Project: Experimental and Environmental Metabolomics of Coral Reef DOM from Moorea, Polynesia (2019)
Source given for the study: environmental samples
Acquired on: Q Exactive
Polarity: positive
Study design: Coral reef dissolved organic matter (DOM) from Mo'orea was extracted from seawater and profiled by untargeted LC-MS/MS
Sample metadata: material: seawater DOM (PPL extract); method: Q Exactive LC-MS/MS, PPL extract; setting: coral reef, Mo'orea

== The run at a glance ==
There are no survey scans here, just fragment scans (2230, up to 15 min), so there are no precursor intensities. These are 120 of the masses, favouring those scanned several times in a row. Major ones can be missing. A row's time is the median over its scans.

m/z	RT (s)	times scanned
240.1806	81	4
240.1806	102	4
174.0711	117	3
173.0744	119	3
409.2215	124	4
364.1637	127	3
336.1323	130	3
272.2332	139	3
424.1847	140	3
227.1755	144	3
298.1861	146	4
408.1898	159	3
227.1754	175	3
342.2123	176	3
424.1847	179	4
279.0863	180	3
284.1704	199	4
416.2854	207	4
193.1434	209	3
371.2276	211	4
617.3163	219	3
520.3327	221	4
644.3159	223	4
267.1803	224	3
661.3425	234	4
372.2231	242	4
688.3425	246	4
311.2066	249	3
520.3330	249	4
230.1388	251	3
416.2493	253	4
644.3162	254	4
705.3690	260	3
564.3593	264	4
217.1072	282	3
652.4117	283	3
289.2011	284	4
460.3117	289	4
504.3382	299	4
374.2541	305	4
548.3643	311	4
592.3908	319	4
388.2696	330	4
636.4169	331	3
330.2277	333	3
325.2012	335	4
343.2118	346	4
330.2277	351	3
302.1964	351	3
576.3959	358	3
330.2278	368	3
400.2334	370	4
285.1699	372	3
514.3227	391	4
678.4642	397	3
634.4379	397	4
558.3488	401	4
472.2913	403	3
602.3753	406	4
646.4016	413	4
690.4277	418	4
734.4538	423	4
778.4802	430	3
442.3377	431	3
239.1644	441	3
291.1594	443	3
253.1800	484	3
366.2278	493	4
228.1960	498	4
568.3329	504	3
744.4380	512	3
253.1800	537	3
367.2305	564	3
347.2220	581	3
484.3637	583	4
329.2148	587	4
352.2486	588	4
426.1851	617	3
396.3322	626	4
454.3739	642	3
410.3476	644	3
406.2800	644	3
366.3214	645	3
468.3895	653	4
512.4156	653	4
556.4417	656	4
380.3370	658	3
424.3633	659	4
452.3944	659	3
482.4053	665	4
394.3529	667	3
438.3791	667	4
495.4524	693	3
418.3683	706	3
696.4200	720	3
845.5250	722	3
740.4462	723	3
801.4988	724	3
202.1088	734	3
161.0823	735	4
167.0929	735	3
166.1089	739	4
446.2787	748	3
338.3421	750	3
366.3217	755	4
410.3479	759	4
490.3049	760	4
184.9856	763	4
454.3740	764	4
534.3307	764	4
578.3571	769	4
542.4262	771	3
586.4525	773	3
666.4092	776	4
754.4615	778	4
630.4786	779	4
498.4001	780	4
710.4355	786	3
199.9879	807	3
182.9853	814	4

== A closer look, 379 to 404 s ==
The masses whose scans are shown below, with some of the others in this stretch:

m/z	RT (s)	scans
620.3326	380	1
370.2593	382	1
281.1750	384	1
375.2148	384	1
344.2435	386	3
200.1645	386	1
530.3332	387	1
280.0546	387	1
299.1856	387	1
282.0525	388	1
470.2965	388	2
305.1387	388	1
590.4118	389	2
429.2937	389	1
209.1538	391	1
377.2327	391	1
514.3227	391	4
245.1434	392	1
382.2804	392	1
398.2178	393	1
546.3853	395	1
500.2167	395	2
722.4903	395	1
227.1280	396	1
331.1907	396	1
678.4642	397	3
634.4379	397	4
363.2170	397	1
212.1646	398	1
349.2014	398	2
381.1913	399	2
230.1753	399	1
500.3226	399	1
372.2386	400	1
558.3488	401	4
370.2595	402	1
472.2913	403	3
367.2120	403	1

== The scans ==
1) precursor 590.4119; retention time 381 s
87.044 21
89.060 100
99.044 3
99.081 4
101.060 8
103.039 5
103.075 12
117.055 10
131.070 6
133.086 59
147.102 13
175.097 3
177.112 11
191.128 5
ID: C27H60NO12+; most likely C27H56O12 as [M+NH4]+. No structure assigned. Likely class: Organooxygen compounds.
Peaks:
191.128 C9H19O4+
177.112 C8H17O4+
147.102 C7H15O3+
131.070 C6H11O3+
117.055 C5H9O3+
103.075 C5H11O2+
103.039 C4H7O3+
101.060 C5H9O2+
99.081 C6H11O+
89.060 C4H9O2+
87.044 C4H7O2+

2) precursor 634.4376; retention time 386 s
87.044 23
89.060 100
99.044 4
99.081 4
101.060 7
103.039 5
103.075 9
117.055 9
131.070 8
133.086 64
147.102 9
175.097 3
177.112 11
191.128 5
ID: C29H64NO13+; most likely C29H60O13 as [M+NH4]+. No structure assigned. Likely class: Organooxygen compounds.
Peaks:
191.128 C9H19O4+
177.112 C8H17O4+
147.102 C7H15O3+
131.070 C6H11O3+
117.055 C5H9O3+
103.075 C5H11O2+
103.039 C4H7O3+
101.060 C5H9O2+
99.081 C6H11O+
89.060 C4H9O2+
87.044 C4H7O2+

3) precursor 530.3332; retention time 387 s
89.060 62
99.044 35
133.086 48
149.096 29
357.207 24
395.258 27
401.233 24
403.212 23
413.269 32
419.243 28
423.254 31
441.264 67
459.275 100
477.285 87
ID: C27H48NO9+; most likely C27H44O9 as [M+NH4]+. No structure assigned.
Peaks:
477.285 C27H41O7+ loss of 2 H2O + NH3
459.275 C27H39O6+
441.264 C27H37O5+
419.243 C24H35O6+
413.269 C26H37O4+
401.233 C24H33O5+
395.258 C26H35O3+
149.096 C10H13O+
99.044 C5H7O2+
89.060 C4H9O2+

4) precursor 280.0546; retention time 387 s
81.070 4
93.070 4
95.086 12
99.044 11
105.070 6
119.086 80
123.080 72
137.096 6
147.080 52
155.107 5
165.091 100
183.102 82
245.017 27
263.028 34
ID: C10H19BrNO3+; most likely C10H15BrO3 as [M+NH4]+. No structure assigned.
Peaks:
263.028 C10H16BrO3+ loss of NH3
245.017 C10H14BrO2+ loss of H2O + NH3
155.107 C9H15O2+ loss of CH4BrNO
147.080 C10H11O+
137.096 C9H13O+
123.080 C8H11O+
119.086 C9H11+
105.070 C8H9+
99.044 C5H7O2+ loss of C5H12BrNO
95.086 C7H11+ loss of C3H8BrNO3
81.070 C6H9+ loss of C4H10BrNO3

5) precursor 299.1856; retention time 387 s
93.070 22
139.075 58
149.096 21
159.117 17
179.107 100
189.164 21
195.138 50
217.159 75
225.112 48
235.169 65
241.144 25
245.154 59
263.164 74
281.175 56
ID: Ion formula C16H27O5+; adduct and structure open.
Peaks:
281.175 C16H25O4+ loss of H2O
263.164 C16H23O3+ loss of 2 H2O
245.154 C16H21O2+ loss of 3 H2O
241.144 C13H21O4+ loss of C3H6O
235.169 C15H23O2+ loss of CH2O2 + H2O
225.112 C12H17O4+ loss of C4H10O
217.159 C15H21O+
195.138 C12H19O2+ loss of C4H8O3
189.164 C14H21+ loss of C2H6O5
179.107 C11H15O2+ loss of C5H12O3
159.117 C12H15+
149.096 C10H13O+ loss of C6H14O4
139.075 C8H11O2+ loss of C8H16O3
93.070 C7H9+

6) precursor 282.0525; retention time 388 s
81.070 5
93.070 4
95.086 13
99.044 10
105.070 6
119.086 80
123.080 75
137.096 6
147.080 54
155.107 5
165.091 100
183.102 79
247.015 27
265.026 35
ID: Mass differences fit NH3 to 265.026, H2O + NH3 to 247.015. By mass alone: 123.080 C8H11O+, 119.086 C9H11+, 105.070 C8H9+, 99.044 C5H7O2+, 95.086 C7H11+. No formula scored well. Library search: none.

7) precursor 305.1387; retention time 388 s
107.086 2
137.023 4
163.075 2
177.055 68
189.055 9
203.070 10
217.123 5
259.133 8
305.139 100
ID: Ion formula C17H21O5+; adduct and structure open. Likely class: Prenol lipids.
Peaks:
305.139 C17H21O5+ (precursor)
259.133 C16H19O3+ loss of CH2O2
217.123 C14H17O2+ loss of C3H4O3
203.070 C12H11O3+ loss of C5H10O2
189.055 C11H9O3+ loss of C6H12O2
177.055 C10H9O3+ loss of C7H12O2
137.023 C7H5O3+ loss of C10H16O2

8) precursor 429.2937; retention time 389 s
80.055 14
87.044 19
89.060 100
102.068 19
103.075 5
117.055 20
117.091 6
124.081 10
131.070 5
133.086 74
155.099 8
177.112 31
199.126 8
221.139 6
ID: By mass alone: 131.070 C6H11O3+, 117.091 C6H13O2+, 117.055 C5H9O3+, 89.060 C4H9O2+, 87.044 C4H7O2+. Commonly read as 89.060 (polyethylene glycol unit), though other structures fit. No formula scored well. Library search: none.

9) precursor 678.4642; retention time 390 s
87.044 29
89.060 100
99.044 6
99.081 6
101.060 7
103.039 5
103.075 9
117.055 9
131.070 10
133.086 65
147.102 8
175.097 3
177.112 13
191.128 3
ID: C31H68NO14+; most likely C31H64O14 as [M+NH4]+. No structure assigned. Likely class: Organooxygen compounds.
Peaks:
177.112 C8H17O4+
147.102 C7H15O3+
131.070 C6H11O3+
117.055 C5H9O3+
103.075 C5H11O2+
103.039 C4H7O3+
101.060 C5H9O2+
99.081 C6H11O+
99.044 C5H7O2+
89.060 C4H9O2+
87.044 C4H7O2+

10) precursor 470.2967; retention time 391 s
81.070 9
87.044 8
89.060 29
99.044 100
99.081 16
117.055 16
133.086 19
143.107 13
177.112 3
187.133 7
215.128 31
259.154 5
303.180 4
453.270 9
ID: C21H44NO10+; most likely C21H40O10 as [M+NH4]+. No structure assigned.
Peaks:
453.270 C21H41O10+ loss of NH3
215.128 C11H19O4+
187.133 C10H19O3+
143.107 C8H15O2+
117.055 C5H9O3+
99.081 C6H11O+
99.044 C5H7O2+
89.060 C4H9O2+
87.044 C4H7O2+
81.070 C6H9+

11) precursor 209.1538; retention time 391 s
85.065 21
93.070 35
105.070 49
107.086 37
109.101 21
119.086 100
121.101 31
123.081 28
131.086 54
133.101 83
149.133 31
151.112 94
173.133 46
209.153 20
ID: Ion formula C13H21O2+; adduct and structure open.
Peaks:
209.153 C13H21O2+ (precursor)
173.133 C13H17+ loss of 2 H2O
151.112 C10H15O+ loss of C3H6O
149.133 C11H17+ loss of C2H4O2
131.086 C10H11+
123.081 C8H11O+ loss of C5H10O
121.101 C9H13+ loss of C4H8O2
119.086 C9H11+ loss of C4H10O2
109.101 C8H13+ loss of C5H8O2
107.086 C8H11+ loss of C5H10O2
105.070 C8H9+ loss of C5H12O2
93.070 C7H9+ loss of C6H12O2
85.065 C5H9O+ loss of C8H12O

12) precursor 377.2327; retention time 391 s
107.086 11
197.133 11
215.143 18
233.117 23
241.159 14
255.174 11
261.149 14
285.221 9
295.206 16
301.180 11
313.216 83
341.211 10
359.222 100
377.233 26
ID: Ion formula C22H33O5+; adduct and structure open.
Peaks:
377.233 C22H33O5+ (precursor)
359.222 C22H31O4+ loss of H2O
341.211 C22H29O3+ loss of 2 H2O
313.216 C21H29O2+ loss of CH2O2 + H2O
301.180 C19H25O3+ loss of C3H8O2
295.206 C21H27O+
285.221 C20H29O+ loss of C2H4O4
261.149 C16H21O3+ loss of C6H12O2
255.174 C18H23O+ loss of C4H10O4
241.159 C17H21O+ loss of C5H12O4
233.117 C14H17O3+ loss of C8H16O2
215.143 C15H19O+ loss of C7H14O4
197.133 C15H17+ loss of C7H16O5
107.086 C8H11+

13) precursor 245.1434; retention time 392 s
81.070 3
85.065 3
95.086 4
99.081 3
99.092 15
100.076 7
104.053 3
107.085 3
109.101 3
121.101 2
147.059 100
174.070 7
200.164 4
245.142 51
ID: By mass alone: 100.076 C5H10NO+, 99.092 C5H11N2+. Tentative formulas, best first: C10H21N4OS+ 0.19. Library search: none.

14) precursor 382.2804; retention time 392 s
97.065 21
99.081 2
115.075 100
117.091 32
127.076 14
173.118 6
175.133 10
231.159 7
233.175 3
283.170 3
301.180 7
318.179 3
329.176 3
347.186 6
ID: C18H40NO7+; most likely C18H36O7 as [M+NH4]+. No structure assigned. Likely class: Organooxygen compounds.
Peaks:
175.133 C9H19O3+
173.118 C9H17O3+
127.076 C7H11O2+
117.091 C6H13O2+
115.075 C6H11O2+
97.065 C6H9O+
Structure candidates for C18H36O7 [M+NH4]+, most likely first:
CC(O)COC(C)COC(C)COC(C)COC(C)COCC1CO1 (in silico) (0.07)
CC(O)COC(C)COCC(C)OCC(C)OCC1COC(C)(C)O1 (0.04)
CC(=O)COCC(C)OCC(C)OCC(C)OCC(C)OCC(C)O (in silico) (0.03)
something else (0.86)

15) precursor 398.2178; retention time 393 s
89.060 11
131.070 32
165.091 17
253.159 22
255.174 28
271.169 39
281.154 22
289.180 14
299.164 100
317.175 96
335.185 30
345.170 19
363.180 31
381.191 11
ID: C20H32NO7+; most likely C20H28O7 as [M+NH4]+. No structure assigned.
Peaks:
381.191 C20H29O7+ loss of NH3
363.180 C20H27O6+ loss of H2O + NH3
345.170 C20H25O5+ loss of 2 H2O + NH3
335.185 C19H27O5+ loss of CH5NO2
317.175 C19H25O4+
299.164 C19H23O3+
289.180 C18H25O3+ loss of C2H7NO4
281.154 C19H21O2+
271.169 C18H23O2+
255.174 C18H23O+
253.159 C18H21O+
165.091 C10H13O2+
131.070 C6H11O3+
89.060 C4H9O2+

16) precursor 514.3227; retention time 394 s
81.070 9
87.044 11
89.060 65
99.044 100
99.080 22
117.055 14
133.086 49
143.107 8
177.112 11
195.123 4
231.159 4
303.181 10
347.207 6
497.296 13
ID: C23H48NO11+; most likely C23H44O11 as [M+NH4]+. No structure assigned.
Peaks:
497.296 C23H45O11+ loss of NH3
231.159 C12H23O4+
195.123 C8H19O5+
177.112 C8H17O4+
143.107 C8H15O2+
117.055 C5H9O3+
99.080 C6H11O+
99.044 C5H7O2+
89.060 C4H9O2+
87.044 C4H7O2+
81.070 C6H9+

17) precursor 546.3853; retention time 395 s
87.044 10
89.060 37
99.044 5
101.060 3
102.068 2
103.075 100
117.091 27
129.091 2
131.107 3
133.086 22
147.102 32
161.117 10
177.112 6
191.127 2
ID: C25H56NO11+; most likely C25H52O11 as [M+NH4]+. No structure assigned. Likely class: Organooxygen compounds.
Peaks:
177.112 C8H17O4+
161.117 C8H17O3+
147.102 C7H15O3+
117.091 C6H13O2+
103.075 C5H11O2+
99.044 C5H7O2+
89.060 C4H9O2+
87.044 C4H7O2+
Structure candidates for C25H52O11 [M+NH4]+, most likely first:
CCCOCCOCCOCCOCCOCCOCCOCCOCCOCCOCCOCC (0.07)
CCCCOCCOCCOCCOCCOCCOCCOCCOCCOCCOCCOC (0.05)
something else (0.88)

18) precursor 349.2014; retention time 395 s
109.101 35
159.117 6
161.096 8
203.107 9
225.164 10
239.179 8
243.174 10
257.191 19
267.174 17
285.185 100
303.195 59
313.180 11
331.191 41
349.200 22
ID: Level 3: related to the [M+H]+ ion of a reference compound, C=CC1(C)CC(O)C2(CCC3C(C)(C(=O)O)CCCC3(C)C2=O)C1, with +O -H2 (+13.9793 Da). So [M+H]+ of C20H28O5. The formula is firmer than the structure.
Peaks:
349.200 C20H29O5+ (precursor)
331.191 C20H27O4+ loss of H2O
313.180 C20H25O3+ loss of 2 H2O
303.195 C19H27O3+ loss of CH2O2
285.185 C19H25O2+ loss of CH2O2 + H2O
267.174 C19H23O+
257.191 C18H25O+ loss of C2H4O4
243.174 C17H23O+ loss of C3H6O4
161.096 C11H13O+ loss of C9H16O4
159.117 C12H15+ loss of C8H14O5
109.101 C8H13+

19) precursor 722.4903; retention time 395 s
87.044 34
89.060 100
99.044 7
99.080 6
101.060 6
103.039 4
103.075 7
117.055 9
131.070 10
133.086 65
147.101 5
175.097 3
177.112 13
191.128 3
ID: By mass alone: 147.101 C7H15O3+, 131.070 C6H11O3+, 117.055 C5H9O3+, 103.075 C5H11O2+, 101.060 C5H9O2+, 99.080 C6H11O+, 99.044 C5H7O2+, 89.060 C4H9O2+, 87.044 C4H7O2+. Commonly read as 89.060 (polyethylene glycol unit), though other structures fit. No formula scored well. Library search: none.

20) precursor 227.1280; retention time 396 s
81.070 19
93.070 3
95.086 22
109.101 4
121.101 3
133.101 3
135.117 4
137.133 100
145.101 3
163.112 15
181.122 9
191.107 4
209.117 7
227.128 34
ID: Ion formula C12H19O4+; adduct and structure open.
Peaks:
227.128 C12H19O4+ (precursor)
209.117 C12H17O3+ loss of H2O
181.122 C11H17O2+ loss of CH2O2
163.112 C11H15O+ loss of CH2O2 + H2O
137.133 C10H17+ loss of C2H2O4
135.117 C10H15+ loss of C2H4O4
109.101 C8H13+ loss of C4H6O4
95.086 C7H11+ loss of C5H8O4
81.070 C6H9+ loss of C6H10O4

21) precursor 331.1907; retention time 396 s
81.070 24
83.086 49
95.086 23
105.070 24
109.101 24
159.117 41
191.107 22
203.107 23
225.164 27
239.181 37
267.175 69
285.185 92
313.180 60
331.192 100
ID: Ion formula C20H27O4+; adduct and structure open.
Peaks:
331.192 C20H27O4+ (precursor)
313.180 C20H25O3+ loss of H2O
285.185 C19H25O2+ loss of CH2O2
267.175 C19H23O+ loss of CH2O2 + H2O
225.164 C17H21+ loss of C3H6O4
203.107 C13H15O2+ loss of C7H12O2
191.107 C12H15O2+ loss of C8H12O2
159.117 C12H15+ loss of C8H12O4
109.101 C8H13+
105.070 C8H9+
95.086 C7H11+
83.086 C6H11+
81.070 C6H9+

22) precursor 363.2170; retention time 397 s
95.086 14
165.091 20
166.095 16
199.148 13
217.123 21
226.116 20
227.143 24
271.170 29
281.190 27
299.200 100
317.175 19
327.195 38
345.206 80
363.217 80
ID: C21H31O5+; most likely C21H30O5 as [M+H]+. No structure assigned.
Peaks:
363.217 C21H31O5+ (precursor)
345.206 C21H29O4+ loss of H2O
327.195 C21H27O3+ loss of 2 H2O
317.175 C19H25O4+ loss of C2H6O
299.200 C20H27O2+ loss of CH2O2 + H2O
281.190 C20H25O+
271.170 C18H23O2+ loss of C3H8O3
227.143 C16H19O+ loss of C5H12O4
217.123 C14H17O2+ loss of C7H14O3
199.148 C15H19+ loss of C6H12O5
165.091 C10H13O2+ loss of C11H18O3
95.086 C7H11+

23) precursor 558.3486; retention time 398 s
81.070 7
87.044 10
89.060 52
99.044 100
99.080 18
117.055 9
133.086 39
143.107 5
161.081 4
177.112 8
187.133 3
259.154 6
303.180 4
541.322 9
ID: C25H52NO12+; most likely C25H48O12 as [M+NH4]+. No structure assigned.
Peaks:
541.322 C25H49O12+ loss of NH3
259.154 C13H23O5+
177.112 C8H17O4+
161.081 C7H13O4+
143.107 C8H15O2+
117.055 C5H9O3+
99.080 C6H11O+
99.044 C5H7O2+
89.060 C4H9O2+
87.044 C4H7O2+
81.070 C6H9+

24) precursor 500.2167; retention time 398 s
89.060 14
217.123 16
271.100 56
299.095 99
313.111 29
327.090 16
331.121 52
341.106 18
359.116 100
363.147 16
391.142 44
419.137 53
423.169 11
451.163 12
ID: By mass alone: 89.060 C4H9O2+. No formula scored well. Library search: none.

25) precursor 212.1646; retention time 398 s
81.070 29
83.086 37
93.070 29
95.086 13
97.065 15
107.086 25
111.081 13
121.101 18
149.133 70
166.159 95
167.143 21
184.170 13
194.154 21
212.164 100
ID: Ion formula C12H22NO2+; adduct and structure open.
Peaks:
212.164 C12H22NO2+ (precursor)
194.154 C12H20NO+ loss of H2O
184.170 C11H22NO+ loss of CO
167.143 C11H19O+ loss of CH3NO
166.159 C11H20N+ loss of CH2O2
149.133 C11H17+ loss of CH5NO2
121.101 C9H13+ loss of C3H9NO2
111.081 C7H11O+ loss of C5H11NO
107.086 C8H11+ loss of C4H11NO2
97.065 C6H9O+ loss of C6H13NO
95.086 C7H11+ loss of C5H11NO2
93.070 C7H9+ loss of C5H13NO2
83.086 C6H11+ loss of C6H11NO2
81.070 C6H9+ loss of C6H13NO2

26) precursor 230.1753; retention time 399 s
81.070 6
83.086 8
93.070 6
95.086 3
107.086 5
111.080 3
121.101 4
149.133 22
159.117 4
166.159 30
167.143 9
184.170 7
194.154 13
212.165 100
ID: C12H24NO3+; most likely C12H23NO3 as [M+H]+. No structure assigned. Likely class: Fatty Acyls.
Peaks:
212.165 C12H22NO2+ loss of H2O
194.154 C12H20NO+ loss of 2 H2O
184.170 C11H22NO+ loss of CH2O2
167.143 C11H19O+ loss of CH5NO2
166.159 C11H20N+ loss of CH2O2 + H2O
149.133 C11H17+
121.101 C9H13+
107.086 C8H11+
93.070 C7H9+
83.086 C6H11+ loss of C6H13NO3
81.070 C6H9+ loss of C6H15NO3
Structure candidates for C12H23NO3 [M+H]+, most likely first:
12-amino-12-oxododecanoic acid, NC(=O)CCCCCCCCCCC(=O)O (in silico) (0.21)
something else (0.79)

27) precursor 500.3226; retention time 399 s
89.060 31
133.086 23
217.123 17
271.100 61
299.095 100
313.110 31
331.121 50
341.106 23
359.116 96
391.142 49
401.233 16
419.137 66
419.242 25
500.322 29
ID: By mass alone: 89.060 C4H9O2+. Commonly read as 89.060 (polyethylene glycol unit), though other structures fit. No formula scored well. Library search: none.

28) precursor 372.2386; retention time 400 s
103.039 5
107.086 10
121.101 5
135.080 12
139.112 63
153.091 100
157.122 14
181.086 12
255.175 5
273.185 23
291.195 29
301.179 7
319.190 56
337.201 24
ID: Best ion formula, uncertain: C19H34NO6+.
Peaks:
337.201 C19H29O5+ loss of H2O + NH3
319.190 C19H27O4+ loss of 2 H2O + NH3
291.195 C18H27O3+
273.185 C18H25O2+
255.175 C18H23O+
181.086 C10H13O3+ loss of C9H21NO3
157.122 C9H17O2+
153.091 C9H13O2+
139.112 C9H15O+
135.080 C9H11O+
121.101 C9H13+
107.086 C8H11+
103.039 C4H7O3+

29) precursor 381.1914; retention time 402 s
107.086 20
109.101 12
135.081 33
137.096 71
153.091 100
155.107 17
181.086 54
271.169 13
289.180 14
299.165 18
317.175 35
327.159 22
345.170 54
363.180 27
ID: C20H29O7+; most likely C20H28O7 as [M+H]+. No structure assigned.
Peaks:
363.180 C20H27O6+ loss of H2O
345.170 C20H25O5+ loss of 2 H2O
327.159 C20H23O4+ loss of 3 H2O
317.175 C19H25O4+ loss of CH2O2 + H2O
299.165 C19H23O3+
289.180 C18H25O3+ loss of C2H4O4
271.169 C18H23O2+ loss of C2H6O5
181.086 C10H13O3+
155.107 C9H15O2+
153.091 C9H13O2+
137.096 C9H13O+
135.081 C9H11O+
109.101 C8H13+
107.086 C8H11+

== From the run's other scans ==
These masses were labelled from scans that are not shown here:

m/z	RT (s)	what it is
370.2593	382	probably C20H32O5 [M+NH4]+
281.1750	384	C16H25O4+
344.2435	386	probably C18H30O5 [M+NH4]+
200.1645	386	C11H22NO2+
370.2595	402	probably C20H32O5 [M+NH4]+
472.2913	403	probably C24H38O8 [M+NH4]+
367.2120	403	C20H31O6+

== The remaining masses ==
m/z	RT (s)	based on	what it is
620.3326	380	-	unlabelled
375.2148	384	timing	probably [M+Na]+ of the molecule that gives 370.2593 (C20H32O5)
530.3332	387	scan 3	probably C27H44O9 [M+NH4]+
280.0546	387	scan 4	probably C10H15BrO3 [M+NH4]+
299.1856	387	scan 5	C16H27O5+
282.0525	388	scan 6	unlabelled
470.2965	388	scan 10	probably C21H40O10 [M+NH4]+, in a PEG-type series, so probably a contaminant
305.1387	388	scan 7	C17H21O5+
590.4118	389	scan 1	probably C27H56O12 [M+NH4]+, in a PEG-type series, so probably a contaminant
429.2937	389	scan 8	unlabelled
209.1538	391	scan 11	C13H21O2+
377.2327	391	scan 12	C22H33O5+
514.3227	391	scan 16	probably C23H44O11 [M+NH4]+, in a PEG-type series, so probably a contaminant
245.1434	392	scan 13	unlabelled
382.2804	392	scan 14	probably C18H36O7 [M+NH4]+
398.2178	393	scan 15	probably C20H28O7 [M+NH4]+
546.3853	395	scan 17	probably C25H52O11 [M+NH4]+, in a PEG-type series, so probably a contaminant
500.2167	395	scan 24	unlabelled
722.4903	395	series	probably an ethoxylated polymer, one of a series 44.026 Da apart in neutral mass
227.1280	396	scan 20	C12H19O4+
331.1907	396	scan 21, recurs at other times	C20H27O4+ (perhaps background, or a peak's tail)
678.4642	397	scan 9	probably C31H64O14 [M+NH4]+, in a PEG-type series, so probably a contaminant
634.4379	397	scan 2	probably C29H60O13 [M+NH4]+, in a PEG-type series, so probably a contaminant
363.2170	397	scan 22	probably C21H30O5 [M+H]+
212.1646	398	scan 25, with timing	probably [M+H-H2O]+ of the molecule that gives 230.1753 (C12H23NO3)
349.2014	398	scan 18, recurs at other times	probably C20H28O5 [M+H]+ (perhaps background, or a peak's tail)
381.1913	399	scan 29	probably C20H28O7 [M+H]+
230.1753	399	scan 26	probably C12H23NO3 [M+H]+
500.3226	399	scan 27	unlabelled
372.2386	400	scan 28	tentatively C19H34NO6+
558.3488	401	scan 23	probably C25H48O12 [M+NH4]+, in a PEG-type series, so probably a contaminant

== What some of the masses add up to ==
- At 382 s, 2 masses probably come from one molecule, C20H32O5: 370.2593 [M+NH4]+ and 375.2148 [M+Na]+.
- At 399 s, 2 masses probably come from one molecule, C12H23NO3: 230.1753 [M+H]+ and 212.1646 [M+H-H2O]+.